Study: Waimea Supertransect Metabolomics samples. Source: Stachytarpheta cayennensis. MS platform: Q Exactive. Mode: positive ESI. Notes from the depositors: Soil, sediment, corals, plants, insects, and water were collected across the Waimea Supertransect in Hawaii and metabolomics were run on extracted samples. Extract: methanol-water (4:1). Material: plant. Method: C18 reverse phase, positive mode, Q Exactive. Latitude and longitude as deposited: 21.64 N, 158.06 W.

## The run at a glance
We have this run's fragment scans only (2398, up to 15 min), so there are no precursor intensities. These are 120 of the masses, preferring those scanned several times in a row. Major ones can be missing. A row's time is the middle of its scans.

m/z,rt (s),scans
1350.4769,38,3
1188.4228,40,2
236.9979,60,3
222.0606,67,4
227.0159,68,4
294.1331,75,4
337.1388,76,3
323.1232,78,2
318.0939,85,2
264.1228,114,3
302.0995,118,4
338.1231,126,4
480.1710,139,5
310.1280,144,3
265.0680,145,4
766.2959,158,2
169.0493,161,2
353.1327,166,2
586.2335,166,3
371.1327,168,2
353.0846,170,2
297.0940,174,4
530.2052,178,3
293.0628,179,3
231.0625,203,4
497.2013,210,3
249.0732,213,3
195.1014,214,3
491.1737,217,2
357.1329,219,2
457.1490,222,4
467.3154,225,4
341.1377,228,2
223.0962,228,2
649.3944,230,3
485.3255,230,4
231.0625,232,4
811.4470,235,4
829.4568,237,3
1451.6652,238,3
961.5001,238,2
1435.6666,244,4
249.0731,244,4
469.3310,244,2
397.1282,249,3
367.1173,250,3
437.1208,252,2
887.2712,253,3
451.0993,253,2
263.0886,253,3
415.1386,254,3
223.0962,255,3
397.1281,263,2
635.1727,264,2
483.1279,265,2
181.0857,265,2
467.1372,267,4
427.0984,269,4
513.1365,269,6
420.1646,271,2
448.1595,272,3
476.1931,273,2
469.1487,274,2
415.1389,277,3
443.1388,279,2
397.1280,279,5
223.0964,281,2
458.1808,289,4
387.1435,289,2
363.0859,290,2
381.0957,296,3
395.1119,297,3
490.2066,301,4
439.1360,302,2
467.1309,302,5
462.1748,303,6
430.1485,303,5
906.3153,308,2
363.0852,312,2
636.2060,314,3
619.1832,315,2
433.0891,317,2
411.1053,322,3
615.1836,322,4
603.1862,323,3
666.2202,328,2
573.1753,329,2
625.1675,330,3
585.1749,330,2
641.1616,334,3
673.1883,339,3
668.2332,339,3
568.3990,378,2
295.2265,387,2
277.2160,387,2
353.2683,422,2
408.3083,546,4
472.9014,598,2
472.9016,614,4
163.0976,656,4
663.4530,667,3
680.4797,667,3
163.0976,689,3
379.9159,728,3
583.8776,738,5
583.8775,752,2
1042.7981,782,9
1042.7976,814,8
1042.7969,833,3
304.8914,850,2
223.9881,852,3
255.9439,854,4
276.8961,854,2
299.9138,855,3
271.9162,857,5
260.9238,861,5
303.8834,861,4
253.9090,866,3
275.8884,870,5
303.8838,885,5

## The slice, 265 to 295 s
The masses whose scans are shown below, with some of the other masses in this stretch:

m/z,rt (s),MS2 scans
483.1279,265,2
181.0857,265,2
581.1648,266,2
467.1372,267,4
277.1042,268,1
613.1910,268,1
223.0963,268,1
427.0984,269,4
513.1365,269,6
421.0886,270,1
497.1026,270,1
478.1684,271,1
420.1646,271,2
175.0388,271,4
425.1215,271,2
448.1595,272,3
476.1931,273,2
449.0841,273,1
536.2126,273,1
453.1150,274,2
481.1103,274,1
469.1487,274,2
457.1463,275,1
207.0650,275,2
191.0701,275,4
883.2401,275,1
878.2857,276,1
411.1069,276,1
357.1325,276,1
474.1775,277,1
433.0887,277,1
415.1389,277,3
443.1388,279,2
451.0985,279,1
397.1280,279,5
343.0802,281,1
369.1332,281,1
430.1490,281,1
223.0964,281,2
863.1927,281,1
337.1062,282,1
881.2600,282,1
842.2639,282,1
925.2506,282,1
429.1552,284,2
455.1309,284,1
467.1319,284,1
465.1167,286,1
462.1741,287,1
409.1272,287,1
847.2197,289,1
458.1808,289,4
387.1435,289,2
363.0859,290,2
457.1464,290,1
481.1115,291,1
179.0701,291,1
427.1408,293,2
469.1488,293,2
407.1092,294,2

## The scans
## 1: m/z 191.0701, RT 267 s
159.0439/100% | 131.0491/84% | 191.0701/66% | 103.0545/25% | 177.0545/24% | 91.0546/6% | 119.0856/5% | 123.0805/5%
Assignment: Composition C11H11O3+; not identified further. Estimated probability 1.00.
Fragment ions:
  91.0546 = C7H7+ loss of C4H4O3
  103.0545 = C8H7+ loss of C3H4O3
  119.0856 = C9H11+ loss of C2O3
  131.0491 = C9H7O+ loss of C2H4O2
  159.0439 = C10H7O2+ loss of CH4O
  177.0545 = C10H9O3+ loss of CH2
  191.0701 = C11H11O3+ precursor

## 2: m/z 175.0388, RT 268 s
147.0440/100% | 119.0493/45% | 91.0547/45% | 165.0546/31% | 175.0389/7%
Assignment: Composition C10H7O3+; not identified further. Estimated probability 1.00.
Fragment ions:
  91.0547 = C7H7+ loss of C3O3
  119.0493 = C8H7O+ loss of C2O2
  147.0440 = C9H7O2+ loss of CO
  175.0389 = C10H7O3+ precursor

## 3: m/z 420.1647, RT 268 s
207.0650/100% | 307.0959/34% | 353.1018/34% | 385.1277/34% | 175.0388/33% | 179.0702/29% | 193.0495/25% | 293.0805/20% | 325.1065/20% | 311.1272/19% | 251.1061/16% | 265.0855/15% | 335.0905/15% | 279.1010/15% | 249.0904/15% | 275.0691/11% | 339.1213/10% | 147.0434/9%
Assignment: Ion C21H26NO8+, likely [M+NH4]+ of C21H22O8; structure open. Estimated probability 0.99.
Fragment ions:
  147.0434 = C9H7O2+
  175.0388 = C10H7O3+
  179.0702 = C10H11O3+
  193.0495 = C10H9O4+
  207.0650 = C11H11O4+
  251.1061 = C17H15O2+ loss of C4H11NO6
  279.1010 = C18H15O3+
  293.0805 = C18H13O4+
  307.0959 = C19H15O4+
  311.1272 = C19H19O4+ loss of C2H7NO4
  325.1065 = C19H17O5+
  353.1018 = C20H17O6+
  385.1277 = C21H21O7+ loss of H2O + NH3

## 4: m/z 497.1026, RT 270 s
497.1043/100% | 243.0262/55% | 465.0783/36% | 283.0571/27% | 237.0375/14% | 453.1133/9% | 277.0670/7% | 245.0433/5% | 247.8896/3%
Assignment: Losses from the precursor: CH4O to 465.0783, CO2 to 453.1133. Tentative formulas, best first: C27H22NaO6S+ 0.40.

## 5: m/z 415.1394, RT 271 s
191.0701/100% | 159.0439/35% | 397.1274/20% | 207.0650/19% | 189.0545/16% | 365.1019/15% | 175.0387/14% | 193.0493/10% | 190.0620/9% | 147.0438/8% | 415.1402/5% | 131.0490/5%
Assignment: Composition C22H23O8+; not identified further. Estimated probability 1.00.
Fragment ions:
  131.0490 = C9H7O+
  147.0438 = C9H7O2+
  159.0439 = C10H7O2+
  175.0387 = C10H7O3+
  189.0545 = C11H9O3+
  191.0701 = C11H11O3+
  193.0493 = C10H9O4+
  207.0650 = C11H11O4+
  365.1019 = C21H17O6+
  397.1274 = C22H21O7+ loss of H2O
  415.1402 = C22H23O8+ precursor

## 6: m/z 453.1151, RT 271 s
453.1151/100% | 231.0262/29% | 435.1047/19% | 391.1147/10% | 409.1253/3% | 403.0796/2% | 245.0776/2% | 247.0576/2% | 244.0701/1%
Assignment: Ion C22H22NaO9+, likely [M+Na]+ of C22H22O9; structure open. Estimated probability 0.99.
Fragment ions:
  231.0262 = C10H8NaO5+
  247.0576 = C11H12NaO5+
  391.1147 = C21H20NaO6+ loss of CH2O3
  409.1253 = C21H22NaO7+ loss of CO2
  435.1047 = C22H20NaO8+ loss of H2O
  453.1151 = C22H22NaO9+ precursor

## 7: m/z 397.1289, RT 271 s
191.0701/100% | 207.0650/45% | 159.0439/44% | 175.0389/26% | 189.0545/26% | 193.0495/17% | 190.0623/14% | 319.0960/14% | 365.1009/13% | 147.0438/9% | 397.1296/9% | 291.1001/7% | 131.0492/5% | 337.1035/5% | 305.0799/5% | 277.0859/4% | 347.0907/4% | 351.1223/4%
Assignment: Composition C22H21O7+; not identified further. Estimated probability 0.97.
Fragment ions:
  131.0492 = C9H7O+
  147.0438 = C9H7O2+
  159.0439 = C10H7O2+
  175.0389 = C10H7O3+
  189.0545 = C11H9O3+
  190.0623 = C11H10O3+•
  191.0701 = C11H11O3+
  193.0495 = C10H9O4+
  207.0650 = C11H11O4+ loss of C11H10O3
  277.0859 = C18H13O3+ loss of C4H8O4
  319.0960 = C20H15O4+ loss of C2H6O3
  347.0907 = C21H15O5+
  351.1223 = C21H19O5+ loss of CH2O2
  397.1296 = C22H21O7+ precursor
Chance of each structure for C22H20O7 [M+H]+:
  Preussomerin YT2, COC1CCC23Oc4cccc5c4C(Oc4ccc(O)c1c42)(O3)C(OC)CC5=O (0.13)
  COC(=O)C1=COC2OC3C(=Cc4ccc(C)c(OC)c4)C(=O)OC34C=CC1C24 (0.03)
  other (0.84)

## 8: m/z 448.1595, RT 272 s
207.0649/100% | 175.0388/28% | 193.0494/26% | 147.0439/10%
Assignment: Comes out with scan 6, and the two masses fit one molecule, C22H22O9, as [M+Na]+ there and [M+NH4]+ here. The ion is then C22H26NO9+.
Fragment ions:
  147.0439 = C9H7O2+
  175.0388 = C10H7O3+
  193.0494 = C10H9O4+
  207.0649 = C11H11O4+

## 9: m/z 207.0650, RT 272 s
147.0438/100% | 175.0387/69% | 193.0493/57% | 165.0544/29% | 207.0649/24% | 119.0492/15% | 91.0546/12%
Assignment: Composition C11H11O4+; not identified further. May be an in-source fragment. Estimated probability 1.00.
Fragment ions:
  91.0546 = C7H7+ loss of C4H4O4
  119.0492 = C8H7O+ loss of C3H4O3
  147.0438 = C9H7O2+ loss of C2H4O2
  165.0544 = C9H9O3+ loss of C2H2O
  175.0387 = C10H7O3+ loss of CH4O
  193.0493 = C10H9O4+ loss of CH2
  207.0649 = C11H11O4+ precursor

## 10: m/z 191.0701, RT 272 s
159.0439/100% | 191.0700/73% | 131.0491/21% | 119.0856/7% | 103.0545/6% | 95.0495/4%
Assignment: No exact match. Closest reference: Sinapyl alcohol, COc1cc(C=CCO)cc(OC)c1O ([M+H-H2O]+ 193.0859), shifted by -2.0157 (-H2). That gives C11H11O3+. The formula is firmer than the structure.
Fragment ions:
  95.0495 = C6H7O+ loss of C5H4O2
  103.0545 = C8H7+ loss of C3H4O3
  119.0856 = C9H11+ loss of C2O3
  131.0491 = C9H7O+ loss of C2H4O2
  159.0439 = C10H7O2+ loss of CH4O
  191.0700 = C11H11O3+ precursor

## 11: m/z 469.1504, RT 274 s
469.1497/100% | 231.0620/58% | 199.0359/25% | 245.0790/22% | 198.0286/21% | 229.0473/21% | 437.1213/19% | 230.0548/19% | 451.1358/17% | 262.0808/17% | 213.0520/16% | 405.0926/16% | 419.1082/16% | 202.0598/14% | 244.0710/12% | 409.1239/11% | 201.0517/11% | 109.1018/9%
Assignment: Level 4: C19H18FN10O4+.
Fragment ions:
  109.1018 = C8H13+
  201.0517 = C8H5N6O+
  213.0520 = C9H5N6O+
  229.0473 = C9H5N6O2+
  231.0620 = C9H7N6O2+
  405.0926 = C17H11N9O4+•
  409.1239 = C17H15N9O4+•
  419.1082 = C18H13N9O4+•
  469.1497 = C19H18FN10O4+ precursor

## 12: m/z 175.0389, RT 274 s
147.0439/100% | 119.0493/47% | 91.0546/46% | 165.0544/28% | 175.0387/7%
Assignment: Composition C10H7O3+; not identified further. Estimated probability 1.00.
Fragment ions:
  91.0546 = C7H7+ loss of C3O3
  119.0493 = C8H7O+ loss of C2O2
  147.0439 = C9H7O2+ loss of CO
  175.0387 = C10H7O3+ precursor

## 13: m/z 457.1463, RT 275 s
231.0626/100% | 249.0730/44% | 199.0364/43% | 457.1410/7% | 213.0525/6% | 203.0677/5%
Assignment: Ion C22H26NaO9+, likely [M+Na]+ of C22H26O9; structure open. Estimated probability 0.82.
Fragment ions:
  199.0364 = C10H8NaO3+
  203.0677 = C10H12NaO3+
  213.0525 = C11H10NaO3+
  231.0626 = C11H12NaO4+
  249.0730 = C11H14NaO5+

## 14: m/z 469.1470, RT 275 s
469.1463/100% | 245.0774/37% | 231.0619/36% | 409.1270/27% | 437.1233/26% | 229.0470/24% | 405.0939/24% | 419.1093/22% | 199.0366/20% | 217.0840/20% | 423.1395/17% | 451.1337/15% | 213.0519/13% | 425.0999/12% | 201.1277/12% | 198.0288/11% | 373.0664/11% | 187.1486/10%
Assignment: Losses from the precursor: C2H4O2 to 409.1270.

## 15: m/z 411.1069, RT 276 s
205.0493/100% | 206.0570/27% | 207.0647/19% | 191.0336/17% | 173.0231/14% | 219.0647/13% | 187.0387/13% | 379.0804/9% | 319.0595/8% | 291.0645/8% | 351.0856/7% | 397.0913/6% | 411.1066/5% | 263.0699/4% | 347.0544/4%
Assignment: Ion formula probably C22H19O8+. Estimated probability 0.52.
Fragment ions:
  187.0387 = C11H7O3+
  191.0336 = C10H7O4+
  205.0493 = C11H9O4+
  206.0570 = C11H10O4+•
  207.0647 = C11H11O4+
  219.0647 = C12H11O4+ loss of C10H8O4
  263.0699 = C17H11O3+ loss of C5H8O5
  319.0595 = C19H11O5+ loss of C3H8O3
  347.0544 = C20H11O6+
  351.0856 = C20H15O6+ loss of C2H4O2
  379.0804 = C21H15O7+ loss of CH4O
  397.0913 = C21H17O8+ loss of CH2
  411.1066 = C22H19O8+ precursor

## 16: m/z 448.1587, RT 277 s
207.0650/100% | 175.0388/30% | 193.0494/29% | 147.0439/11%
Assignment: Comes out with scan 6, and the two masses fit one molecule, C22H22O9, as [M+Na]+ there and [M+NH4]+ here. So this ion is probably C22H26NO9+.
Fragment ions:
  147.0439 = C9H7O2+
  175.0388 = C10H7O3+
  193.0494 = C10H9O4+
  207.0650 = C11H11O4+
Chance of each structure for C22H22O9 [M+NH4]+:
  COc1cc(C=CC(=O)Oc2c(OC)cc(C=CC(=O)O)cc2OC)cc(OC)c1O (0.21)
  other (0.79)

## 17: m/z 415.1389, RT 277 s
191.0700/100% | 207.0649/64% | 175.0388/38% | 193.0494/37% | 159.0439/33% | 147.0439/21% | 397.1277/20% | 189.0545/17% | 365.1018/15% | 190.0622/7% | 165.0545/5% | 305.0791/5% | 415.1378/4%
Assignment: Composition C22H23O8+; not identified further. Estimated probability 1.00.
Fragment ions:
  147.0439 = C9H7O2+
  159.0439 = C10H7O2+
  165.0545 = C9H9O3+
  175.0388 = C10H7O3+
  189.0545 = C11H9O3+
  191.0700 = C11H11O3+
  193.0494 = C10H9O4+
  207.0649 = C11H11O4+
  365.1018 = C21H17O6+
  397.1277 = C22H21O7+ loss of H2O
  415.1378 = C22H23O8+ precursor

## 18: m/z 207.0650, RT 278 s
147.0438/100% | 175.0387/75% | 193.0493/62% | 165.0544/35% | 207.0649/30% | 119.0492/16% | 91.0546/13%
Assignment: Composition C11H11O4+; not identified further. Estimated probability 1.00.
Fragment ions:
  91.0546 = C7H7+ loss of C4H4O4
  119.0492 = C8H7O+ loss of C3H4O3
  147.0438 = C9H7O2+ loss of C2H4O2
  165.0544 = C9H9O3+ loss of C2H2O
  175.0387 = C10H7O3+ loss of CH4O
  193.0493 = C10H9O4+ loss of CH2
  207.0649 = C11H11O4+ precursor

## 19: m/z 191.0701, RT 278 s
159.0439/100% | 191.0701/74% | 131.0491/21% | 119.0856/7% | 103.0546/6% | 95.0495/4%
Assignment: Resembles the [M+H-H2O]+ spectrum of Sinapyl alcohol (COc1cc(C=CCO)cc(OC)c1O, m/z 193.0859); the precursor differs by -H2. That gives C11H11O3+. Treat the relationship as a lead only.
Fragment ions:
  95.0495 = C6H7O+ loss of C5H4O2
  103.0546 = C8H7+ loss of C3H4O3
  119.0856 = C9H11+ loss of C2O3
  131.0491 = C9H7O+ loss of C2H4O2
  159.0439 = C10H7O2+ loss of CH4O
  191.0701 = C11H11O3+ precursor

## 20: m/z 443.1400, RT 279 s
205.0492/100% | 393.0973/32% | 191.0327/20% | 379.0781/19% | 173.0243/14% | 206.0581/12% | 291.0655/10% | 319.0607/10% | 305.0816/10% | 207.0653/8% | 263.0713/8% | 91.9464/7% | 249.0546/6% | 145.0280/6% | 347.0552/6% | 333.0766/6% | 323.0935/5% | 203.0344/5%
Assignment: Reads as metal adduct ion. Estimated probability 0.62.

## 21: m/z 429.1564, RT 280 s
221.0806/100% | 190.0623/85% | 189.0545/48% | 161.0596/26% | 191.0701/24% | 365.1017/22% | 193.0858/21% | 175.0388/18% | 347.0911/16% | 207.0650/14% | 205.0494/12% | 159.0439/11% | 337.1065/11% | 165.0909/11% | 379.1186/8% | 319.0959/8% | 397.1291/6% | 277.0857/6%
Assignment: Ion C23H25O8+, likely [M+H]+ of C23H24O8; structure open. Estimated probability 0.85.
Fragment ions:
  159.0439 = C10H7O2+
  161.0596 = C10H9O2+
  165.0909 = C10H13O2+
  175.0388 = C10H7O3+
  189.0545 = C11H9O3+
  190.0623 = C11H10O3+•
  191.0701 = C11H11O3+
  193.0858 = C11H13O3+
  205.0494 = C11H9O4+
  207.0650 = C11H11O4+
  221.0806 = C12H13O4+
  277.0857 = C18H13O3+ loss of C5H12O5
  319.0959 = C20H15O4+
  337.1065 = C20H17O5+ loss of C3H8O3
  347.0911 = C21H15O5+
  365.1017 = C21H17O6+
  379.1186 = C22H19O6+
  397.1291 = C22H21O7+ loss of CH4O
Chance of each structure for C23H24O8 [M+H]+:
  COC(=O)C=Cc1ccc(OCOc2ccc(C=CC(=O)OC)cc2OC)c(OC)c1 (0.18)
  COC(=O)C=Cc1cc(OC)c2c(c1)C(C(=O)OC)C(c1ccc(OC)c(OC)c1)O2 (0.07)
  other (0.75)

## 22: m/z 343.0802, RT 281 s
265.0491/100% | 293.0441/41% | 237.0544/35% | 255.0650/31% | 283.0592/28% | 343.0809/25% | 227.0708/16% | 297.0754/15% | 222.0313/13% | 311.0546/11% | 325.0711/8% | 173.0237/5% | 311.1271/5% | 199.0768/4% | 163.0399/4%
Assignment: Ion formula probably C18H15O7+. Estimated probability 0.82.
Fragment ions:
  163.0399 = C9H7O3+ loss of C9H8O4
  227.0708 = C14H11O3+ loss of C4H4O4
  237.0544 = C15H9O3+ loss of C3H6O4
  255.0650 = C15H11O4+ loss of C3H4O3
  265.0491 = C16H9O4+ loss of C2H6O3
  293.0441 = C17H9O5+
  297.0754 = C17H13O5+ loss of CH2O2
  311.0546 = C17H11O6+ loss of CH4O
  325.0711 = C18H13O6+ loss of H2O
  343.0809 = C18H15O7+ precursor

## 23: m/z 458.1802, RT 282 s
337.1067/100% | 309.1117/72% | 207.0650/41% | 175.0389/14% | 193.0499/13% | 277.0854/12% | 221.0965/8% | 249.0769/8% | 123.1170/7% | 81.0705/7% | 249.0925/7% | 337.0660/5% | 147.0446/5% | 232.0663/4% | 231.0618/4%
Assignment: Small ions: 123.1170 C9H15+, 81.0705 C6H9+.

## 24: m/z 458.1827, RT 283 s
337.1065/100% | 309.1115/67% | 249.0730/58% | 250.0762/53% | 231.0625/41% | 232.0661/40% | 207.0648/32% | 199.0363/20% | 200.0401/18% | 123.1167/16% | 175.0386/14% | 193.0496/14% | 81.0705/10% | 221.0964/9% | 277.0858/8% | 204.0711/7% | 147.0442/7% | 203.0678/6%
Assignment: Small ions: 123.1167 C9H15+, 81.0705 C6H9+.

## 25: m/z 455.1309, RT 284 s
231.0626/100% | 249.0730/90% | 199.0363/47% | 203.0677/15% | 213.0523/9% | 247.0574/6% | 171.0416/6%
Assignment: Ion C22H24NaO9+, likely [M+Na]+ of C22H24O9; structure open. Estimated probability 0.73.
Fragment ions:
  171.0416 = C9H8NaO2+
  199.0363 = C10H8NaO3+
  203.0677 = C10H12NaO3+
  213.0523 = C11H10NaO3+
  231.0626 = C11H12NaO4+
  247.0574 = C11H12NaO5+
  249.0730 = C11H14NaO5+

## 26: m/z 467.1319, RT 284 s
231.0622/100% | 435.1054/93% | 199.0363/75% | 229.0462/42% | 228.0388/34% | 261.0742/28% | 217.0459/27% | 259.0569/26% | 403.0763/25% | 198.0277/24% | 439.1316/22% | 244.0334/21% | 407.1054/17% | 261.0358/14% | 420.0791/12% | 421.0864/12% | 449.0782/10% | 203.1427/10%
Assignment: Ion C23H24NaO9+, likely [M+Na]+ of C23H24O9; structure open. A better scan would help confirm this. Estimated probability 0.74.
Fragment ions:
  199.0363 = C10H8NaO3+
  203.1427 = C14H19O+
  228.0388 = C11H9NaO4+•
  231.0622 = C11H12NaO4+
  261.0742 = C12H14NaO5+
  435.1054 = C22H20NaO8+ loss of CH4O

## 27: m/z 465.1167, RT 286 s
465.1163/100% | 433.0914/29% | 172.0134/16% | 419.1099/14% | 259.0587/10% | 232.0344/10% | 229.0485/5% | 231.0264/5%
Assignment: Ion formula probably C23H22NaO9+. Another ion of the same compound would help confirm this. Estimated probability 0.66.
Fragment ions:
  172.0134 = C8H5NaO3+•
  229.0485 = C11H10NaO4+
  231.0264 = C10H8NaO5+
  232.0344 = C10H9NaO5+•
  259.0587 = C12H12NaO5+
  419.1099 = C22H20NaO7+ loss of CH2O2
  433.0914 = C22H18NaO8+ loss of CH4O
  465.1163 = C23H22NaO9+ precursor

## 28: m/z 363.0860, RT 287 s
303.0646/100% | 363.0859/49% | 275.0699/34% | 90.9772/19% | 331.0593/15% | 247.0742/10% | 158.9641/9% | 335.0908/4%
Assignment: Ion formula probably C21H15O6+. Estimated probability 0.81.
Fragment ions:
  275.0699 = C18H11O3+ loss of C3H4O3
  303.0646 = C19H11O4+ loss of C2H4O2
  335.0908 = C20H15O5+ loss of CO
  363.0859 = C21H15O6+ precursor

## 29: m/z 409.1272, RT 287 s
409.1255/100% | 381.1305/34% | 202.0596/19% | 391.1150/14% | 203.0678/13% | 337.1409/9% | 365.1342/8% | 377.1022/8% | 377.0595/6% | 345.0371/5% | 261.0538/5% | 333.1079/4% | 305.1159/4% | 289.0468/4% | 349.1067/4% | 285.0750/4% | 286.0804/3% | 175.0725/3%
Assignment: Losses from the precursor: CH4O to 377.1022, C2H4O2 to 349.1067.

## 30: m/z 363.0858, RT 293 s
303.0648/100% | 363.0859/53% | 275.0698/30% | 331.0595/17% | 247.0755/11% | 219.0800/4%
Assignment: Ion formula probably C21H15O6+. Estimated probability 0.81.
Fragment ions:
  219.0800 = C16H11O+ loss of C5H4O5
  247.0755 = C17H11O2+ loss of C4H4O4
  275.0698 = C18H11O3+ loss of C3H4O3
  303.0648 = C19H11O4+ loss of C2H4O2
  331.0595 = C20H11O5+ loss of CH4O
  363.0859 = C21H15O6+ precursor

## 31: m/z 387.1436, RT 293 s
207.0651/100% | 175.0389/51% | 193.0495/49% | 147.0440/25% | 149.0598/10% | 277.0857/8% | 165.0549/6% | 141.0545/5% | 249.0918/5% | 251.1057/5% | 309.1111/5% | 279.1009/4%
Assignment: Ion C21H23O7+, likely [M+H]+ of C21H22O7; structure open. Estimated probability 0.77.
Fragment ions:
  141.0545 = C7H9O3+
  147.0440 = C9H7O2+
  149.0598 = C9H9O2+
  165.0549 = C9H9O3+
  175.0389 = C10H7O3+
  193.0495 = C10H9O4+ loss of C11H14O3
  207.0651 = C11H11O4+ loss of C10H12O3
  249.0918 = C17H13O2+ loss of C4H10O5
  277.0857 = C18H13O3+

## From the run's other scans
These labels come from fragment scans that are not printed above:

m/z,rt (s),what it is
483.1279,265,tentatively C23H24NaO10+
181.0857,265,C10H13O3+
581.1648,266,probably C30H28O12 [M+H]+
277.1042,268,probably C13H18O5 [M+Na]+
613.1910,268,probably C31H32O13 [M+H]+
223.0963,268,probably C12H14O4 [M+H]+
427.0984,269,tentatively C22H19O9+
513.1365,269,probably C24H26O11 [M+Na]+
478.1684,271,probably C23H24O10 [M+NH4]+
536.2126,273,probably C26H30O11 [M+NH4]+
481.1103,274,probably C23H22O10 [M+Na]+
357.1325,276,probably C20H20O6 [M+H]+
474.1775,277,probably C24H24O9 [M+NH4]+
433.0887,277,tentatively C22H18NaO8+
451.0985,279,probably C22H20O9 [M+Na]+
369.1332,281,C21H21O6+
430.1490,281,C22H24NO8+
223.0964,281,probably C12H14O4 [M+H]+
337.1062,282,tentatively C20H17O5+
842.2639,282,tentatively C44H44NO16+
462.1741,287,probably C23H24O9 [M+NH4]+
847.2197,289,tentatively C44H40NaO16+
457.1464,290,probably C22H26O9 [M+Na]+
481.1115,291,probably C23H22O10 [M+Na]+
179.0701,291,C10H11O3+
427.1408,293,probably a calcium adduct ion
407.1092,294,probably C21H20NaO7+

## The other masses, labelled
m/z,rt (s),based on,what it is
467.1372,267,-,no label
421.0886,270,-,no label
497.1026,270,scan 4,no label
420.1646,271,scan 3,probably C21H22O8 [M+NH4]+
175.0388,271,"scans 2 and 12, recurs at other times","C10H7O3+ (perhaps background, or a peak's tail)"
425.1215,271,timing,probably [M+Na]+ of the molecule that gives 420.1646 (C21H22O8)
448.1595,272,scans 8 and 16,probably C22H22O9 [M+NH4]+
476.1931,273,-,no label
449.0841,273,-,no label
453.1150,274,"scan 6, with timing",probably [M+Na]+ of the molecule that gives 448.1595 (C22H22O9)
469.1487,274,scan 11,C19H18FN10O4+
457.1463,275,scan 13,probably C22H26O9 [M+Na]+
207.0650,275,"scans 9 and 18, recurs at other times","C11H11O4+ (perhaps background, or a peak's tail)"
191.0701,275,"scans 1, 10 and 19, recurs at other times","C11H11O3+ (perhaps background, or a peak's tail)"
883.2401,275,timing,probably [2M+Na]+ of the molecule that gives 448.1595 (C22H22O9)
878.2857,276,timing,probably [2M+NH4]+ of the molecule that gives 448.1595 (C22H22O9)
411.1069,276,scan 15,tentatively C22H19O8+
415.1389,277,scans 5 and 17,C22H23O8+
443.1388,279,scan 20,probably a metal adduct ion
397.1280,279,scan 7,C22H21O7+
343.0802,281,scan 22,tentatively C18H15O7+
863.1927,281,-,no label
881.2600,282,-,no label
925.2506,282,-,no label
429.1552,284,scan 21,probably C23H24O8 [M+H]+
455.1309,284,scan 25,probably C22H24O9 [M+Na]+
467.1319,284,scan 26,probably C23H24O9 [M+Na]+
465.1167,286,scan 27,tentatively C23H22NaO9+
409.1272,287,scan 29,no label
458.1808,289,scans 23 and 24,no label
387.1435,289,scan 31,probably C21H22O7 [M+H]+
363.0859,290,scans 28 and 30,tentatively C21H15O6+
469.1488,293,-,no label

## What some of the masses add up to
- At 271 s, 2 masses probably come from one molecule, C21H22O8: 420.1646 [M+NH4]+ and 425.1215 [M+Na]+.
- At 272 s, 4 masses probably come from one molecule, C22H22O9: 448.1595 [M+NH4]+, 453.1150 [M+Na]+, 883.2401 [2M+Na]+ and 878.2857 [2M+NH4]+.